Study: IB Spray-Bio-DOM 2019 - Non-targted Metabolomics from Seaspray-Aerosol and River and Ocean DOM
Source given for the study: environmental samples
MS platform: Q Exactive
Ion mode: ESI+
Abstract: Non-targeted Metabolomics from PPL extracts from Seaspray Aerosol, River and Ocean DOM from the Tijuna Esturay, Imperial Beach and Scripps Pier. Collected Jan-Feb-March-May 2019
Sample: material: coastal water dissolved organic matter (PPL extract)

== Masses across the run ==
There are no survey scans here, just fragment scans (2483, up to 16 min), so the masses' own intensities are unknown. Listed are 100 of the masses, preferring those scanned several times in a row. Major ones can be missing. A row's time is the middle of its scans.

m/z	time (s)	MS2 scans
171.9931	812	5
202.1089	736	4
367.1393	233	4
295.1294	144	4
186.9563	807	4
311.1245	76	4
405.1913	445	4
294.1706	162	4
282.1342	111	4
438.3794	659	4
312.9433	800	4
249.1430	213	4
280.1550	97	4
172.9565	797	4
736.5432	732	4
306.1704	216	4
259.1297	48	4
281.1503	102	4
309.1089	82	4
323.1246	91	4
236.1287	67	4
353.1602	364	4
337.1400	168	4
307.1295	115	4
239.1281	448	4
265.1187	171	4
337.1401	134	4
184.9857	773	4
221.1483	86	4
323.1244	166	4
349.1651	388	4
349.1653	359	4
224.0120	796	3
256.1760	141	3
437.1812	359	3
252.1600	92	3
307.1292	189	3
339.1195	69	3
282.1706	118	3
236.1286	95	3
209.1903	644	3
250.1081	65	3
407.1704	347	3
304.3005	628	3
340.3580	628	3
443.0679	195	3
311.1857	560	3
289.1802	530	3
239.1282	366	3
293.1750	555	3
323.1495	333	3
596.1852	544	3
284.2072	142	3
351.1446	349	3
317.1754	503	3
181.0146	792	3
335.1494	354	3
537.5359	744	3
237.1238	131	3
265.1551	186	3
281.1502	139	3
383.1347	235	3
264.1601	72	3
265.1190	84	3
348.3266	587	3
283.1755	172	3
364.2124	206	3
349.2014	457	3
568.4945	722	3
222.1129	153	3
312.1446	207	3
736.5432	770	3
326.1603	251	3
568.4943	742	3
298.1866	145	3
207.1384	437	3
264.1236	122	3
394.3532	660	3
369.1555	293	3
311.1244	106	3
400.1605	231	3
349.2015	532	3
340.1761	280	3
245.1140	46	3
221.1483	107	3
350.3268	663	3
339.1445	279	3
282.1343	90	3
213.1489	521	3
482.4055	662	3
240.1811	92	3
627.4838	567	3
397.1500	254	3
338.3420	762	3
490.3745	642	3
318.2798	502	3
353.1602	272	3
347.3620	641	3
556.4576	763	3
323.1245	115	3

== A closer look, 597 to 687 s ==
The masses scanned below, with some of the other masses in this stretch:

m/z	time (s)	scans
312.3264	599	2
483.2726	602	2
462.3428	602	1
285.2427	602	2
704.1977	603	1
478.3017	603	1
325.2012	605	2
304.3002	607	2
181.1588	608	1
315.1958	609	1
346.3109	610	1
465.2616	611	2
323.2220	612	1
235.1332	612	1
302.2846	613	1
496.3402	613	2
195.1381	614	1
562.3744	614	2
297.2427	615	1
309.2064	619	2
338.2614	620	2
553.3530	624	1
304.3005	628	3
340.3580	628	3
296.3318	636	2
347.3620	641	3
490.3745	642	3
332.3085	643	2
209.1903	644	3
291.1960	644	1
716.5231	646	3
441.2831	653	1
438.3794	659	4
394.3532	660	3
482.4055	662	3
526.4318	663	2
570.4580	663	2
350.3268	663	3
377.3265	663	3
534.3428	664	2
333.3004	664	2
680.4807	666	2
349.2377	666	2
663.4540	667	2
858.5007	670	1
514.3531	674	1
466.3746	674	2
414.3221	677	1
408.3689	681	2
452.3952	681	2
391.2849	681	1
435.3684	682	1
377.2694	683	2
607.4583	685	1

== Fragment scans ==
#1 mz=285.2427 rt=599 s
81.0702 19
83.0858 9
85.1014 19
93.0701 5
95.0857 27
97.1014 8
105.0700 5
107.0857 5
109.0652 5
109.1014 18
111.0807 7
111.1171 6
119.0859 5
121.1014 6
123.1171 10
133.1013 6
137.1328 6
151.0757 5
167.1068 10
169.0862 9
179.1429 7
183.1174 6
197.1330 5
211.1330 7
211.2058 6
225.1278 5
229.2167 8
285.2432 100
Fragment formulas: 123.1171 C9H15+, 109.1014 C8H13+, 95.0857 C7H11+, 85.1014 C6H13+, 83.0858 C6H11+, 81.0702 C6H9+. Composition C17H33O3+; not identified further.

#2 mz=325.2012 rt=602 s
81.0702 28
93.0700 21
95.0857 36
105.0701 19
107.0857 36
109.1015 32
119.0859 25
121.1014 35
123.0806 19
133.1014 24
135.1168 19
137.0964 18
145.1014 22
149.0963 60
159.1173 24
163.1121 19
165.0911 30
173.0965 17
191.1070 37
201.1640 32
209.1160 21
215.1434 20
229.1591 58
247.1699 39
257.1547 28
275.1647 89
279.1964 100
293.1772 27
Assigned ions: 279.1964 C17H27O3+, 275.1647 C17H23O3+, 229.1591 C16H21O+, 149.0963 C10H13O+. Ion C18H29O5+, likely [M+H]+ of C18H28O5; structure open.

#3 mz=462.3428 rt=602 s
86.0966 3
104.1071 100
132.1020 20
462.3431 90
Assigned product ions: 132.1020 C6H14NO2+, 104.1071 C5H14NO+. [M+H]+ of C24H47NO7; a weak lead is LDGCC 14:0, CCCCCCCCCCCCCC(=O)OCC(O)COC(OCC[N+](C)(C)C)C(=O)[O-] or something close to it.

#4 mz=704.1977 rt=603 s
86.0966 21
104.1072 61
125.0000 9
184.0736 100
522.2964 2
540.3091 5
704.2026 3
Low-mass fragments fit 104.1072 C5H14NO+, 86.0966 C5H12N+. Often a marker: 104.1072 (choline); isomers are possible.

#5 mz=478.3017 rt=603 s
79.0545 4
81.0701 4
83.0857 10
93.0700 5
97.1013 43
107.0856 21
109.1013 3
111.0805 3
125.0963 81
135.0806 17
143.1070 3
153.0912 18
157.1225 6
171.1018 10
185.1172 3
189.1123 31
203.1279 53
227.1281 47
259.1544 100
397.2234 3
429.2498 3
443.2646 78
Mass differences fit H2O + NH3 to 443.2646. Peaks explained: 259.1544 C13H23O5+, 125.0963 C8H13O+. Best ion formula, uncertain: C23H44NO9+.

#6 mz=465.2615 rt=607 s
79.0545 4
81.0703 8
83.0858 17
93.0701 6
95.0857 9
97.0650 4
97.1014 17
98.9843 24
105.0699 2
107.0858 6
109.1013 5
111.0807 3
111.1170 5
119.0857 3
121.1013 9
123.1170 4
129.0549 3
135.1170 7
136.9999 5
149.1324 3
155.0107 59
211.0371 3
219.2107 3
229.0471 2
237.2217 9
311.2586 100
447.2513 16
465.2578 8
Mass differences fit H2O to 447.2513. Fragment formulas: 311.2586 C19H35O3+, 155.0107 C3H8O5P+. Best ion formula, uncertain: C22H42O8P+.

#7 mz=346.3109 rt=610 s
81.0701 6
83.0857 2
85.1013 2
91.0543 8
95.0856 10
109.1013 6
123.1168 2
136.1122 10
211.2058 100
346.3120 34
Assigned ions: 211.2058 C14H27O+, 136.1122 C9H14N+, 109.1013 C8H13+, 95.0856 C7H11+, 91.0543 C7H7+, 81.0701 C6H9+. Ion C23H40NO+, likely [M]+ of C23H40NO; structure open. Likely class: Benzene and substituted derivatives.
Chance of each structure for C23H40NO [M]+:
- CCCCCCCCCCC(=O)CCC[N+](C)(C)Cc1ccccc1 (in silico): 0.17
- something else: 0.83

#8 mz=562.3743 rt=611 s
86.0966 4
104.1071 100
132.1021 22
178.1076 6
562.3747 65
Assigned product ions: 132.1021 C6H14NO2+, 104.1071 C5H14NO+. [M+H]+ of C32H51NO7; a weak lead is LDGCC 22:6, CCC=CCC=CCC=CCC=CCC=CCC=CCCC(=O)OCC(O)COC(OCC[N+](C)(C)C)C(=O)[O-] or something close to it.

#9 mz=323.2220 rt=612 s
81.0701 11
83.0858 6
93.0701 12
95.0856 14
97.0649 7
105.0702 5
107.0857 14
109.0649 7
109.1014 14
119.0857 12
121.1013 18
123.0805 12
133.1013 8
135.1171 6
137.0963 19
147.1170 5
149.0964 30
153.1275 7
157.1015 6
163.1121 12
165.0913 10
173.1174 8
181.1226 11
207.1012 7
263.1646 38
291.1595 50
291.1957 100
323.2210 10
Mass differences fit CH4O to 291.1957. Assigned ions: 291.1957 C18H27O3+, 263.1646 C16H23O3+. A weak lead: FA 18:4;O2 methyl ester, C19H30O4, [M+H]+.

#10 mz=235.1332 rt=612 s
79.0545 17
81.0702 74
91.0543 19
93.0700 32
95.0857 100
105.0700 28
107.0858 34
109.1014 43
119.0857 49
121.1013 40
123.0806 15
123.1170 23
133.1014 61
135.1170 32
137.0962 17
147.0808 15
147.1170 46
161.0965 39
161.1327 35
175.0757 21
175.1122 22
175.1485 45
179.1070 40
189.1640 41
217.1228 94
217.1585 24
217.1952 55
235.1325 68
Assigned product ions: 217.1228 C14H17O2+, 95.0857 C7H11+, 81.0702 C6H9+. Ion C14H19O3+, likely [M+H]+ of C14H18O3; structure open.

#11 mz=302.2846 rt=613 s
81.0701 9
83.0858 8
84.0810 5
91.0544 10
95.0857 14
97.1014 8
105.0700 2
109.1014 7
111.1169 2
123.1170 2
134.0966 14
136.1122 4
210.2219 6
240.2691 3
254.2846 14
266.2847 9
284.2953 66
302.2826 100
Low-mass fragments fit 134.0966 C9H12N+, 95.0857 C7H11+, 91.0544 C7H7+, 83.0858 C6H11+, 81.0701 C6H9+. Often a marker: 91.0544 (benzyl or tropylium); isomers are possible.

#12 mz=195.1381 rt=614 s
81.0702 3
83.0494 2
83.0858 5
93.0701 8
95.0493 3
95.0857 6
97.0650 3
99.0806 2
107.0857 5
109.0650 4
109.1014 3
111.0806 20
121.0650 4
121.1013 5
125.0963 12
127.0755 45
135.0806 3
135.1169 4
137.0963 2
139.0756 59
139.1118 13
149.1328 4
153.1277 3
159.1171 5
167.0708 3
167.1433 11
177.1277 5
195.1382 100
Peaks explained: 139.0756 C8H11O2+, 127.0755 C7H11O2+, 111.0806 C7H11O+. Composition C12H19O2+; not identified further.

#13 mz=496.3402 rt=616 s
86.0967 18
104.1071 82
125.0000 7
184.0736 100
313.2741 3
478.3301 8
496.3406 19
Assigned product ions: 184.0736 C5H15NO4P+, 104.1071 C5H14NO+, 86.0967 C5H12N+. Level 3: LPC 16:0 | C24H50NO7P | [M+H]+. Branching and the place of the chain on the backbone are not determined.

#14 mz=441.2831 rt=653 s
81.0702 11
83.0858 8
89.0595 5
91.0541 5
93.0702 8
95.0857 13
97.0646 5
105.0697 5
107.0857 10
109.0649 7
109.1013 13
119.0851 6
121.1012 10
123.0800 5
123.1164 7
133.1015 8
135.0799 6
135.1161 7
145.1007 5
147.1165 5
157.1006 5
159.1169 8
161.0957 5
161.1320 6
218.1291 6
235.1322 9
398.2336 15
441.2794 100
Low-mass fragments fit 121.1012 C9H13+, 109.1013 C8H13+, 107.0857 C8H11+, 95.0857 C7H11+, 81.0702 C6H9+.

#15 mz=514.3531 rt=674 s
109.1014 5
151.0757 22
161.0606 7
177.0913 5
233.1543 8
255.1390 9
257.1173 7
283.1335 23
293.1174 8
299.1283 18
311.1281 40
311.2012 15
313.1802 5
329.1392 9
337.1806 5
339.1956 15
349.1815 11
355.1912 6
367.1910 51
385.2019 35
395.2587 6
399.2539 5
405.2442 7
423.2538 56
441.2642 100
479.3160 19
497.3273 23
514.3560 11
Mass differences fit NH3 to 497.3273, H2O + NH3 to 479.3160. Fragments: 441.2642 C27H37O5+, 385.2019 C23H29O5+. Best ion formula, uncertain: C31H48NO5+.

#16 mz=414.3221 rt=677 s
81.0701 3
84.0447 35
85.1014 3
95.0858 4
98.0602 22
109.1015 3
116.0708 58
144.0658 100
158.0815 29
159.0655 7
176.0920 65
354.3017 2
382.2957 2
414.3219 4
Assigned product ions: 176.0920 C7H14NO4+, 144.0658 C6H10NO3+. Ion C23H44NO5+, likely [M+H]+ of C23H43NO5; structure open.

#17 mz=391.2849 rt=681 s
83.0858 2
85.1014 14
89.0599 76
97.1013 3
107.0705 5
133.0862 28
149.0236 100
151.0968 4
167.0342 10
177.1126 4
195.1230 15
Peaks explained: 167.0342 C8H7O4+, 149.0236 C8H5O3+, 107.0705 C4H11O3+, 85.1014 C6H13+. Ion C24H39O4+, likely [M+H]+ of C24H38O4; structure open.

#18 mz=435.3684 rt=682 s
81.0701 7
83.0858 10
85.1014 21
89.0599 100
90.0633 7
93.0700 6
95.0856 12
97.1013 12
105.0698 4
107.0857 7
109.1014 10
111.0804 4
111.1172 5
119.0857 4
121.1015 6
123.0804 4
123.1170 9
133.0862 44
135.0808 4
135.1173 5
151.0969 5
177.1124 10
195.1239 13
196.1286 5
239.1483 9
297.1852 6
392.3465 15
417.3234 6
Assigned ions: 195.1239 C8H19O5+, 95.0856 C7H11+, 85.1014 C6H13+. Ion C24H51O6+, likely [M+H]+ of C24H50O6; structure open. Likely class: Organooxygen compounds.
Chance of each structure for C24H50O6 [M+H]+:
- CCCCCCCCCCCCCCOCCOCCOCCOCCOCCO: 0.52
- something else: 0.48

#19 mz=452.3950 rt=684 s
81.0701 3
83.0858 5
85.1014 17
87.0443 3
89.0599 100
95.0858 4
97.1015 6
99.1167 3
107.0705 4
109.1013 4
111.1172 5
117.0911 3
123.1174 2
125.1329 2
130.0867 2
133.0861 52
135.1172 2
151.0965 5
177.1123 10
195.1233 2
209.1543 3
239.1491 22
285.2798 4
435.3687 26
Appears at about the same time as scan 18, and together they fit one molecule, C24H50O6, as [M+H]+ there and [M+NH4]+ here. Mass differences fit NH3 to 435.3687. Peaks explained: 435.3687 C24H51O6+, 239.1491 C10H23O6+, 85.1014 C6H13+. [M+NH4]+ of C24H50O6; a weak lead is CCCCCCCCCCCCCCOCCOCCOCCOCCOCCO or something close to it.
Chance of each structure for C24H50O6 [M+NH4]+:
- CCCCCCCCCCCCCCOCCOCCOCCOCCOCCO: 0.49
- something else: 0.51

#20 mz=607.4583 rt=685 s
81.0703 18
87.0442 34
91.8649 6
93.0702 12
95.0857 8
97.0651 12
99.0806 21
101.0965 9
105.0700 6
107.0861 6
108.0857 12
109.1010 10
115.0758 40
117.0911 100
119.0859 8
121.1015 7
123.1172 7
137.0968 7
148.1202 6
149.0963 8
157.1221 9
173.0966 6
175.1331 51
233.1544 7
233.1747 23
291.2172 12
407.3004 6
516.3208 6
Candidate ion formulas, none certain: C36H63O7+ 0.84. The first would be C36H62O7 as [M+H]+. Assuming C36H63O7+: assigned product ions: 175.1331 C9H19O3+, 117.0911 C6H13O2+, 115.0758 C6H11O2+.

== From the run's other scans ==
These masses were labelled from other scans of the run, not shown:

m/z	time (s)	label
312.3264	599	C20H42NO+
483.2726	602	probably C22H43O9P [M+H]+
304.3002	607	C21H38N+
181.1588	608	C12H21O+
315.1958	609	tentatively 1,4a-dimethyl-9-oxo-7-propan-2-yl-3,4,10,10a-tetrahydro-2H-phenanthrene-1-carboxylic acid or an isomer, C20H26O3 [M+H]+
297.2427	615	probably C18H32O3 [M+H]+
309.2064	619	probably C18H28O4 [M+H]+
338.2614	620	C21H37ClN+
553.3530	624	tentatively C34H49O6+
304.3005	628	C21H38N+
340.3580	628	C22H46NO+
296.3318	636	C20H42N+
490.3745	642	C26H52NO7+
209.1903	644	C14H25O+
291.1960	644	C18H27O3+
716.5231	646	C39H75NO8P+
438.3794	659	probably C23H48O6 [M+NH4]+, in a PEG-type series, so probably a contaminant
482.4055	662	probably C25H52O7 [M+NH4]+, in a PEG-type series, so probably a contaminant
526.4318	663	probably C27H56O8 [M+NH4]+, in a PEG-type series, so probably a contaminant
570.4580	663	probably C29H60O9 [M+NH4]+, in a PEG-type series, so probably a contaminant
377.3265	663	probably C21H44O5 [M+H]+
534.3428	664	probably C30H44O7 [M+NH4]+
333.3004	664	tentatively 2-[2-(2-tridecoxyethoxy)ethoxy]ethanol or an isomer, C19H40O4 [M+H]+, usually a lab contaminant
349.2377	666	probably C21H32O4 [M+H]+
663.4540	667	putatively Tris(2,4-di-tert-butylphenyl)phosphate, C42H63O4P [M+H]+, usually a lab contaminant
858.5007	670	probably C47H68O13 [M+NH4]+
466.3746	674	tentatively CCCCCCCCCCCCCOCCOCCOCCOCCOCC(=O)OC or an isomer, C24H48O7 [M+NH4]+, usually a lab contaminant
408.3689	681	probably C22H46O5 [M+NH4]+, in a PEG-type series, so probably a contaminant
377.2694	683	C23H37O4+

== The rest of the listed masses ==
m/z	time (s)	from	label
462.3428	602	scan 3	tentatively LDGCC 14:0 or an isomer, C24H47NO7 [M+H]+
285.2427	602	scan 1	C17H33O3+
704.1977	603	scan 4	unknown
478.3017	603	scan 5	tentatively C23H44NO9+
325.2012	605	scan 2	probably C18H28O5 [M+H]+
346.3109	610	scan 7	probably C23H40NO [M]+
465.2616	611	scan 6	tentatively C22H42O8P+
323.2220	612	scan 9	tentatively FA 18:4;O2 methyl ester, C19H30O4 [M+H]+
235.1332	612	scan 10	probably C14H18O3 [M+H]+
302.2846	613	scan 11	unknown
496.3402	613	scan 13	LPC 16:0, C24H50NO7P [M+H]+
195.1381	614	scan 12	C12H19O2+
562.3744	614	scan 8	tentatively LDGCC 22:6 or an isomer, C32H51NO7 [M+H]+
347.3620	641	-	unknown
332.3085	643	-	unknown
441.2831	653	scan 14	unknown
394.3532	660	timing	probably [M+NH4]+ of the molecule that gives 377.3265 (C21H44O5)
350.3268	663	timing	probably [M+NH4]+ of the molecule that gives 333.3004 (tentatively 2-[2-(2-tridecoxyethoxy)ethoxy]ethanol or an isomer), usually a lab contaminant
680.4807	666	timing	probably [M+NH4]+ of the molecule that gives 663.4540 (putatively Tris(2,4-di-tert-butylphenyl)phosphate), usually a lab contaminant
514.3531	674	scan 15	tentatively C31H48NO5+
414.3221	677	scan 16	probably C23H43NO5 [M+H]+
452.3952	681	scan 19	tentatively CCCCCCCCCCCCCCOCCOCCOCCOCCOCCO or an isomer, C24H50O6 [M+NH4]+, usually a lab contaminant
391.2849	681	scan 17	probably C24H38O4 [M+H]+
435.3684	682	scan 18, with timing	probably [M+H]+ of the molecule that gives 452.3952 (tentatively CCCCCCCCCCCCCCOCCOCCOCCOCCOCCO or an isomer), usually a lab contaminant
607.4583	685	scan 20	unknown

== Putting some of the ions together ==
- At 663 s, 2 masses probably come from one molecule, C21H44O5: 377.3265 [M+H]+ and 394.3532 [M+NH4]+.
- At 664 s, 2 masses probably come from one molecule, tentatively 2-[2-(2-tridecoxyethoxy)ethoxy]ethanol or an isomer (C19H40O4), usually a lab contaminant: 333.3004 [M+H]+ and 350.3268 [M+NH4]+.
- At 667 s, 2 masses probably come from one molecule, putatively Tris(2,4-di-tert-butylphenyl)phosphate (C42H63O4P), usually a lab contaminant: 663.4540 [M+H]+ and 680.4807 [M+NH4]+.
- At 681 s, 2 masses probably come from one molecule, tentatively CCCCCCCCCCCCCCOCCOCCOCCOCCOCCO or an isomer (C24H50O6), usually a lab contaminant: 452.3952 [M+NH4]+ and 435.3684 [M+H]+.